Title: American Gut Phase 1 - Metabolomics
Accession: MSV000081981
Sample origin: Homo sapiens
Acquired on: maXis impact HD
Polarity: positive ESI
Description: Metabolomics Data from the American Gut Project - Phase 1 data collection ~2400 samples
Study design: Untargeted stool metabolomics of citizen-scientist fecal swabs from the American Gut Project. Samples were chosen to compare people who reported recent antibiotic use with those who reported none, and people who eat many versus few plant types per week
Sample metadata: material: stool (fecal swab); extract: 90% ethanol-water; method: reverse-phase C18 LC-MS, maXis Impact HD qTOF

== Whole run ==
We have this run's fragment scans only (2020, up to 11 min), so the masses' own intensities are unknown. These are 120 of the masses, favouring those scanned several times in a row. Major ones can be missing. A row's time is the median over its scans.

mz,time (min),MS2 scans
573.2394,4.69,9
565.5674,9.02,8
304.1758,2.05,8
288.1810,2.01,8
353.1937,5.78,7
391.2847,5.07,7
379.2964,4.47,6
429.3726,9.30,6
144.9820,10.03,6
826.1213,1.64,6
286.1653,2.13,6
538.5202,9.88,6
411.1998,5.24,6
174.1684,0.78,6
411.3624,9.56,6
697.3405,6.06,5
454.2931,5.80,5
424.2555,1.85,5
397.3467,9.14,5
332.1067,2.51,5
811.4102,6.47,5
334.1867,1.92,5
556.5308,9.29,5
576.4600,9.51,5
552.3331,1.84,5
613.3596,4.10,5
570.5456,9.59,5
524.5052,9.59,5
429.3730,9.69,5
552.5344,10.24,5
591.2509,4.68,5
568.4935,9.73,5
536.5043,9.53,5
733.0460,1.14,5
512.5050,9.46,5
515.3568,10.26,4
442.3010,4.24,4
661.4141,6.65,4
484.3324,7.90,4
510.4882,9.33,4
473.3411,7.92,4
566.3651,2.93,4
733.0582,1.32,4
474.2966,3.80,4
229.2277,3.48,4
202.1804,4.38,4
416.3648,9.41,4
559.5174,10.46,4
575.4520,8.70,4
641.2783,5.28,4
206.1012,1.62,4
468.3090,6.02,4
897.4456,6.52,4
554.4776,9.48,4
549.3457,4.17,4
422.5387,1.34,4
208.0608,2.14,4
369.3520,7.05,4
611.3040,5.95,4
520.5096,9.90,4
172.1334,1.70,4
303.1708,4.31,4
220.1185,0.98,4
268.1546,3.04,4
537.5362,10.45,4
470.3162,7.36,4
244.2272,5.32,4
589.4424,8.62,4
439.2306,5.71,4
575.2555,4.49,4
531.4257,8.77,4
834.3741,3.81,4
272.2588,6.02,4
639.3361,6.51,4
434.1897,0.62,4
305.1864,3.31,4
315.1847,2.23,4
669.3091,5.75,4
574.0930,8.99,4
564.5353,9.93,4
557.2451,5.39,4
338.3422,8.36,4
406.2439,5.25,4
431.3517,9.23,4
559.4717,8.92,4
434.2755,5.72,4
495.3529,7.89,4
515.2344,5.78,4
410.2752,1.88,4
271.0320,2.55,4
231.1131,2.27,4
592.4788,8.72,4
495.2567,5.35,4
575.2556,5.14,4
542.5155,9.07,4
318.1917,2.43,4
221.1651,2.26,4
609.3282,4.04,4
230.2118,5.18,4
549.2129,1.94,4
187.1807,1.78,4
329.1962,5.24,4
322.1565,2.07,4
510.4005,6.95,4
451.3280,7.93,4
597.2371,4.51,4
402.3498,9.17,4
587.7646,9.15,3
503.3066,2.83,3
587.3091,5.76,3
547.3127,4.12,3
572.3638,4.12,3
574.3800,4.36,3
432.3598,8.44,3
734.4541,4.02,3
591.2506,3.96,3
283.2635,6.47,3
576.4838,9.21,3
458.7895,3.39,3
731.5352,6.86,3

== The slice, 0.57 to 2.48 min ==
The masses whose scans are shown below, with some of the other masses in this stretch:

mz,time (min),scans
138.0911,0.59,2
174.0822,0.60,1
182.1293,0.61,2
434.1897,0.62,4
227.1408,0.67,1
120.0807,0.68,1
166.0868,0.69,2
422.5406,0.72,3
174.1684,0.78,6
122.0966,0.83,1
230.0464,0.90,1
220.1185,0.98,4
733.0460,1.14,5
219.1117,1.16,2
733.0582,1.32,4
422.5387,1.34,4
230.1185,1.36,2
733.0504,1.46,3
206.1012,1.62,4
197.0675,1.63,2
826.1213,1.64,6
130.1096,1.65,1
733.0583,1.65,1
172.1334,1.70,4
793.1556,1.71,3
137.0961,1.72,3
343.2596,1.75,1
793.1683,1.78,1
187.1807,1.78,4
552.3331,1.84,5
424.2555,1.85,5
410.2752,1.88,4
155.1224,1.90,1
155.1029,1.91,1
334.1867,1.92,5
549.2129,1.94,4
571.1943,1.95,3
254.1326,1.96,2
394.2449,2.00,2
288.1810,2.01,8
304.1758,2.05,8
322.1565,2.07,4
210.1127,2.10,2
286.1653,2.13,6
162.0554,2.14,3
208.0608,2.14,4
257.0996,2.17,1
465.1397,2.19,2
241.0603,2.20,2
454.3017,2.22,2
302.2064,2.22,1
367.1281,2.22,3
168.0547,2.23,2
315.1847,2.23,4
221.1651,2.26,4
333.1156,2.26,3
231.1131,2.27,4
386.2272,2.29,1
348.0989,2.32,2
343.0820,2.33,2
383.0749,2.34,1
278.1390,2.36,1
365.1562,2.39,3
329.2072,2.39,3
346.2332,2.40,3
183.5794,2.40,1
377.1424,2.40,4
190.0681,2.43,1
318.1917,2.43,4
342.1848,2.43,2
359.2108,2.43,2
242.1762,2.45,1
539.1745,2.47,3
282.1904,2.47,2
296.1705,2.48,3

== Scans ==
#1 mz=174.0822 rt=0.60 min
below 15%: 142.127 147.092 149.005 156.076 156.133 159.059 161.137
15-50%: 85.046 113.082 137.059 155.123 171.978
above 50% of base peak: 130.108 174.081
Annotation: Low-mass fragments fit 113.082 C4H9N4+. No confident formula. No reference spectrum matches.

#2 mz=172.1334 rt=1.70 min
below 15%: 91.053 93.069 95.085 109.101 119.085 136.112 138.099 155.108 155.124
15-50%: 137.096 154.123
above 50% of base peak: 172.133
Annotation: Level 2: gabapentin | C9H17NO2 | [M+H]+ | NCC1(CC(=O)O)CCCCC1. Compound class: Organic acids and derivatives > Carboxylic acids and derivatives.
Fragment ions:
  172.133 C9H18NO2+ precursor
  154.123 C9H16NO+ (loss of H2O)
  137.096 C9H13O+ (loss of H2O + NH3)
  119.085 C9H11+ (loss of 2 H2O + NH3)
  109.101 C8H13+ (loss of CH5NO2)
  95.085 C7H11+ (loss of C2H7NO2)
  93.069 C7H9+

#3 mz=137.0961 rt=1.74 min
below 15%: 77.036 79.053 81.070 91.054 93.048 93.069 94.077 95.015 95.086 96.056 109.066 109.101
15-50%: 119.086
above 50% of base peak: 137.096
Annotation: The ion is C9H13O+. May be an in-source fragment.
Fragment ions:
  137.096 C9H13O+ precursor
  119.086 C9H11+ (loss of H2O)
  109.101 C8H13+ (loss of CO)
  95.086 C7H11+ (loss of C2H2O)
  91.054 C7H7+ (loss of C2H6O)
  81.070 C6H9+ (loss of C3H4O)

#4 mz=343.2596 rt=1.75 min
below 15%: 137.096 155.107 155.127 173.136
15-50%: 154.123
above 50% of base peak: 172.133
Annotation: Elutes with scan 2, and the two masses fit one molecule, C9H17NO2, as [M+H]+ there and [2M+H]+ here. So this ion is probably C18H35N2O4+.
Fragment ions:
  172.133 C9H18NO2+
  154.123 C9H16NO+
  137.096 C9H13O+

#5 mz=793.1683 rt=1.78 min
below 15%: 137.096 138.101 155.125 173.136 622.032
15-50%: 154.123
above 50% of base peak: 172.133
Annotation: Low-mass fragments fit 172.133 C9H18NO2+, 154.123 C9H16NO+, 137.096 C9H13O+. No confident formula. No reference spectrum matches.

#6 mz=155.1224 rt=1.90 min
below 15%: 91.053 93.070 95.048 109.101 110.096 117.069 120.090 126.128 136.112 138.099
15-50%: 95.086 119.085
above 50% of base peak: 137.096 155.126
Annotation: No confident formula. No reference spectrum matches.

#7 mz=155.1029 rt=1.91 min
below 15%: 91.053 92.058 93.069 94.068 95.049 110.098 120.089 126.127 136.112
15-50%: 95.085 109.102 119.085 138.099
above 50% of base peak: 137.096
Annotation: No confident formula. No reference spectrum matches.

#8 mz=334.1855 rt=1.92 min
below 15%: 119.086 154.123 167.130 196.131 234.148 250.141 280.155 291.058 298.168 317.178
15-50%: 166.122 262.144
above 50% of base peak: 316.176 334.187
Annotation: Ion C15H28NO7+, likely [M+H]+ of C15H27NO7; structure open.

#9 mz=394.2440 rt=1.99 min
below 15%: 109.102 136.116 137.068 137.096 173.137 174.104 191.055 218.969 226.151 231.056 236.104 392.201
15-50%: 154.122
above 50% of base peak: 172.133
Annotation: Low-mass fragments fit 172.133 C9H18NO2+, 137.096 C9H13O+. Formula candidates: C18H36NO8+, score 0.26. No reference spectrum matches.

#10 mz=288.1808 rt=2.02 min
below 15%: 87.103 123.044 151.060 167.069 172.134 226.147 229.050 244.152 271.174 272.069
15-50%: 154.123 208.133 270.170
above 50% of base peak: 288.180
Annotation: Tentative composition C14H26NO5+.
Fragment ions:
  288.180 C14H26NO5+ precursor
  270.170 C14H24NO4+ (loss of H2O)
  208.133 C12H18NO2+
  154.123 C9H16NO+
  151.060 C5H11O5+
  123.044 C7H7O2+

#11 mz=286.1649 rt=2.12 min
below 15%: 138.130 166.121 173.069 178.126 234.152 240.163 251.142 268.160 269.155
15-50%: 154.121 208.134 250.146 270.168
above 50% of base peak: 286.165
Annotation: The ion is C14H24NO5+. Another ion of the same compound would help confirm this.

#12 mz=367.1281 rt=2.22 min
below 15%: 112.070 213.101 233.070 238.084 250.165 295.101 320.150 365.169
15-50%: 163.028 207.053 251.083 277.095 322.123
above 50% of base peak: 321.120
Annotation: Tentative composition C20H19N2O5+. This scan alone may not settle the call.

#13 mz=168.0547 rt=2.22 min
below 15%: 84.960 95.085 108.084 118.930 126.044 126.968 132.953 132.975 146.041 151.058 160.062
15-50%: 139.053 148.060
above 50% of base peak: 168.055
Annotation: Losses from the precursor: C2H2O to 126.044. No confident formula. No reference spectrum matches.

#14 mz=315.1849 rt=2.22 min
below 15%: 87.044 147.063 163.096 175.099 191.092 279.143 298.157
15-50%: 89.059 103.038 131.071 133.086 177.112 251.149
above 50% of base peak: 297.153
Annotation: Probably not a sample metabolite as such: magnesium adduct ion, MgC15H31O3S+.

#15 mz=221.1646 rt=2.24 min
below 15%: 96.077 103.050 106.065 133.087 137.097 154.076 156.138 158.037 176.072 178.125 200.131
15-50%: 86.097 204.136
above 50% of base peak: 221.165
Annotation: The ion is C13H21N2O+. This scan alone may not settle the call.

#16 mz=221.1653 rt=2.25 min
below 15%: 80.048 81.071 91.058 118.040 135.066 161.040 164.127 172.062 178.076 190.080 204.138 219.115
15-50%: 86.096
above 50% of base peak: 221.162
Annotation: Losses from the precursor: NH3 to 204.138. Low-mass fragments fit 86.096 C5H12N+. Possible markers: 86.096 (leucine or isoleucine immonium). No confident formula. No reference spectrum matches.

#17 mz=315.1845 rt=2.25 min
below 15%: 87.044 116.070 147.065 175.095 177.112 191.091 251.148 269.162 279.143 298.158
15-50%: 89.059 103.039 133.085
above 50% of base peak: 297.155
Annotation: Probably not a sample metabolite as such: magnesium adduct ion, MgC15H31O3S+.

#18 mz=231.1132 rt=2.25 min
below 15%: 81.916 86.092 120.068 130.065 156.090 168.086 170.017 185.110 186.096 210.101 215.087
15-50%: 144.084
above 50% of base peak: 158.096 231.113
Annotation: Tentative composition C13H15N2O2+.
Fragment ions:
  231.113 C13H15N2O2+ precursor
  158.096 C11H12N+ (loss of C2H3NO2)
  130.065 C9H8N+
Candidates for C13H14N2O2 [M+H]+, with the chance of each:
  Tetrahydroharman-3-carboxylic acid, CC1NC(C(=O)O)Cc2c1[nH]c1ccccc21 (32%)
  none of these (68%)

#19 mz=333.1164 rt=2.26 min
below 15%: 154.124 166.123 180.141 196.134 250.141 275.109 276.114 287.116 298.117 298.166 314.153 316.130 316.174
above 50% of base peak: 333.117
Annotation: Tentative composition C12H22NaO9+. This scan alone may not settle the call.

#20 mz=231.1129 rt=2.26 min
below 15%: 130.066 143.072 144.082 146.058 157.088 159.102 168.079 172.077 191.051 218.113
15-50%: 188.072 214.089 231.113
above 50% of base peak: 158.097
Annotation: Likely Tetrahydroharman-3-carboxylic acid, CC1NC(C(=O)O)Cc2c1[nH]c1ccccc21 (C13H14N2O2, [M+H]+). Class: Harmala alkaloids. This scan alone may not settle the call.
Fragment ions:
  231.113 C13H15N2O2+ precursor
  158.097 C11H12N+ (loss of C2H3NO2)
  157.088 C11H11N+•
Candidates for C13H14N2O2 [M+H]+, with the chance of each:
  Tetrahydroharman-3-carboxylic acid, CC1NC(C(=O)O)Cc2c1[nH]c1ccccc21 (77%)
  none of these (23%)

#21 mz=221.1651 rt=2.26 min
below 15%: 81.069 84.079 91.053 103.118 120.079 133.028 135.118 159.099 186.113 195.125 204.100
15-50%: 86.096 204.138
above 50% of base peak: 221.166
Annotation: Ion C13H21N2O+, likely [M+H]+ of C13H20N2O; structure open.

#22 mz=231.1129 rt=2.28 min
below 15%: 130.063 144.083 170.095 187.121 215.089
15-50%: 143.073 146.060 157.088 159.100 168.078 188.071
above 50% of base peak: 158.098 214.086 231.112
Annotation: The ion is C13H15N2O2+. This scan alone may not settle the call.

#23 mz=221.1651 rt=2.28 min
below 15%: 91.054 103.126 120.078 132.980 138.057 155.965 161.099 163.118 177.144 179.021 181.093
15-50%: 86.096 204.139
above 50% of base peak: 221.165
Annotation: Ion C13H21N2O+, likely [M+H]+ of C13H20N2O; structure open.

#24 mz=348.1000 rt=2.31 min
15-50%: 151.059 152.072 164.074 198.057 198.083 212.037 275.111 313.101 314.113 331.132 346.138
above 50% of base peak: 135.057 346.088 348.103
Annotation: No confident formula. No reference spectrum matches.

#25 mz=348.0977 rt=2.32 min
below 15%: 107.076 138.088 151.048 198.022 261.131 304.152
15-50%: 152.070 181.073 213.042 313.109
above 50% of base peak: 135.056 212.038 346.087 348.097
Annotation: Low-mass fragments fit 152.070 C8H10NO2+. No confident formula. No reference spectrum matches.

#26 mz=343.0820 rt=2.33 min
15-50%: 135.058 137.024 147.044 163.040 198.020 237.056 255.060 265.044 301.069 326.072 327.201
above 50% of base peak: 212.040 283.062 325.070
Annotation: The ion is C18H15O7+. This scan alone may not settle the call.

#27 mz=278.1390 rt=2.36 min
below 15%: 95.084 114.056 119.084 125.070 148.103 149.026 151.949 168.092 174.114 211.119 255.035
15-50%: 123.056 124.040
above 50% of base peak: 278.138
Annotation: The ion is C15H20NO4+. This scan alone may not settle the call.

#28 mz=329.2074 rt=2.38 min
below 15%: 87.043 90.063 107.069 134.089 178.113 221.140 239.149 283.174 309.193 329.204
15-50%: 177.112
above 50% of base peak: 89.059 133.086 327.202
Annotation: Low-mass fragments fit 133.086 C6H13O3+, 89.059 C4H9O2+. Possible markers: 133.086 (polyethylene glycol unit), 89.059 (polyethylene glycol unit). No confident formula. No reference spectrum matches.

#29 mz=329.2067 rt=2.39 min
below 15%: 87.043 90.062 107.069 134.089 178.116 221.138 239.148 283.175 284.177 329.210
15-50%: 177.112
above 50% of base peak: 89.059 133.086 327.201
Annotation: Low-mass fragments fit 133.086 C6H13O3+, 89.059 C4H9O2+. Possible markers: 133.086 (polyethylene glycol unit), 89.059 (polyethylene glycol unit). No confident formula. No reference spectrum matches.

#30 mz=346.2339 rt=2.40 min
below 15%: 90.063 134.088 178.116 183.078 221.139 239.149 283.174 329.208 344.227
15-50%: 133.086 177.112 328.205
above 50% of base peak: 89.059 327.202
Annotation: Low-mass fragments fit 133.086 C6H13O3+, 89.059 C4H9O2+. Possible markers: 133.086 (polyethylene glycol unit), 89.059 (polyethylene glycol unit). No confident formula. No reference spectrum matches.

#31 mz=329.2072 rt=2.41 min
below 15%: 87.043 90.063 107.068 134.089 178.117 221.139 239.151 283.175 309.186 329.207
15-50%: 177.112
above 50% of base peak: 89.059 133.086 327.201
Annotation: Low-mass fragments fit 133.086 C6H13O3+, 89.059 C4H9O2+. Possible markers: 133.086 (polyethylene glycol unit), 89.059 (polyethylene glycol unit). No confident formula. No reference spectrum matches.

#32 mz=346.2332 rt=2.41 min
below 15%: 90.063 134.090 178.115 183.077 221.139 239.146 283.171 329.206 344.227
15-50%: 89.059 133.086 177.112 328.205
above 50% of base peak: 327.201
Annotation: Low-mass fragments fit 133.086 C6H13O3+, 89.059 C4H9O2+. Possible markers: 133.086 (polyethylene glycol unit), 89.059 (polyethylene glycol unit). No confident formula. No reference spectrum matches.

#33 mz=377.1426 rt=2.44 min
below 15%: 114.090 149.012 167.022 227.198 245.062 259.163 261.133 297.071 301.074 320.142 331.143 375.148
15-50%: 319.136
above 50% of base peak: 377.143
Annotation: Tentative composition C14H26NaO10+. This scan alone may not settle the call.
Fragment ions:
  377.143 C14H26NaO10+ precursor
  319.136 C12H24NaO8+ (loss of C2H2O2)
  261.133 C12H21O6+
  245.062 C8H14NaO7+

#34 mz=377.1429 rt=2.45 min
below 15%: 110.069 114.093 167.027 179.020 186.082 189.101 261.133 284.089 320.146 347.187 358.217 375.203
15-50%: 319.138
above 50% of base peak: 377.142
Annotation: Tentative composition C14H26NaO10+. This scan alone may not settle the call.

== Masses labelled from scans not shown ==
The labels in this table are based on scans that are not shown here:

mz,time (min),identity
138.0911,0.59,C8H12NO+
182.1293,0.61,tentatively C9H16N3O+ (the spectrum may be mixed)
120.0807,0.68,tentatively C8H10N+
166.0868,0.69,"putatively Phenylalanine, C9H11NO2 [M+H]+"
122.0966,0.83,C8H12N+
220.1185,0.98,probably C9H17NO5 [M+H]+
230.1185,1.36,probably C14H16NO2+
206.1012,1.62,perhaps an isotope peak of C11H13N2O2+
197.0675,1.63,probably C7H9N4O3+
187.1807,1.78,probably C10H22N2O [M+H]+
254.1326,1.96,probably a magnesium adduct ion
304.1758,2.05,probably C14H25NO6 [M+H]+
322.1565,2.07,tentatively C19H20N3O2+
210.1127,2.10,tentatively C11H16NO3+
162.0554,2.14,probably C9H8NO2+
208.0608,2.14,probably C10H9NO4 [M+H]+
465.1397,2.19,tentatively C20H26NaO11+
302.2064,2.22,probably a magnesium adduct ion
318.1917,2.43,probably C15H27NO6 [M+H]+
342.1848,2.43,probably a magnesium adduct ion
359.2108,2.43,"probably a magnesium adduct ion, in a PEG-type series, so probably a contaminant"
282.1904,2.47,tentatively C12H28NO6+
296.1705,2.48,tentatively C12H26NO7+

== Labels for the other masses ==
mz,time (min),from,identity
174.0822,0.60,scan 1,unknown
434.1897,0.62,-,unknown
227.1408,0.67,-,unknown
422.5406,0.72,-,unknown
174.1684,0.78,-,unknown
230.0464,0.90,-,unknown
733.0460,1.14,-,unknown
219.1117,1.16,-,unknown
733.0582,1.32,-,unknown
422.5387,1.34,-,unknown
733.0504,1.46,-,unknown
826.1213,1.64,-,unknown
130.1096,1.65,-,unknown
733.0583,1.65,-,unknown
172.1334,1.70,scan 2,"putatively gabapentin, C9H17NO2 [M+H]+"
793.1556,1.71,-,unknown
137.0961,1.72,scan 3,C9H13O+
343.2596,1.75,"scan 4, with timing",probably [2M+H]+ of the molecule that gives 172.1334 (putatively gabapentin)
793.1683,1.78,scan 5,unknown
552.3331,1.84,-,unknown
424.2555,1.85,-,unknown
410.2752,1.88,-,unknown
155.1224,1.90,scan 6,unknown
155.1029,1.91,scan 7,unknown
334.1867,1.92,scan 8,probably C15H27NO7 [M+H]+
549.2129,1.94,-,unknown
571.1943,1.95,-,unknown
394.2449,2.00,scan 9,unknown
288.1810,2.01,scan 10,tentatively C14H26NO5+
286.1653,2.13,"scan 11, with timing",probably [M+H-H2O]+ of the molecule that gives 304.1758 (C14H25NO6)
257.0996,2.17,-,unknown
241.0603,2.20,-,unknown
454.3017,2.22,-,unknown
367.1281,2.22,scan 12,tentatively C20H19N2O5+
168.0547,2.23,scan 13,unknown
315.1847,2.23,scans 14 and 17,"probably a magnesium adduct ion, in a PEG-type series, so probably a contaminant"
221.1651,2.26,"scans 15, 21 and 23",probably C13H20N2O [M+H]+
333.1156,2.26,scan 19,tentatively C12H22NaO9+
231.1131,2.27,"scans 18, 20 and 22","likely Tetrahydroharman-3-carboxylic acid, C13H14N2O2 [M+H]+"
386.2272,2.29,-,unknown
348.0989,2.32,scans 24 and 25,unknown
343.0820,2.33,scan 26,probably C18H15O7+
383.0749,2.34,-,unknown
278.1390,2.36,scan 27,probably C15H20NO4+
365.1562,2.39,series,"likely an ethoxylated polymer, in a series 44.026 Da apart in neutral mass"
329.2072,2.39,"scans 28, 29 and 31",unknown
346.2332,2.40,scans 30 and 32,unknown
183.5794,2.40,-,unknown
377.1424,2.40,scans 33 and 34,tentatively C14H26NaO10+
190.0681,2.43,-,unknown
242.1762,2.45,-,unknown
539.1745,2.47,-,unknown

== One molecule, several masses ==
- At 1.70 min, 2 masses probably come from one molecule, putatively gabapentin (C9H17NO2): 172.1334 [M+H]+ and 343.2596 [2M+H]+.
- At 2.05 min, 2 masses probably come from one molecule, C14H25NO6: 304.1758 [M+H]+ and 286.1653 [M+H-H2O]+.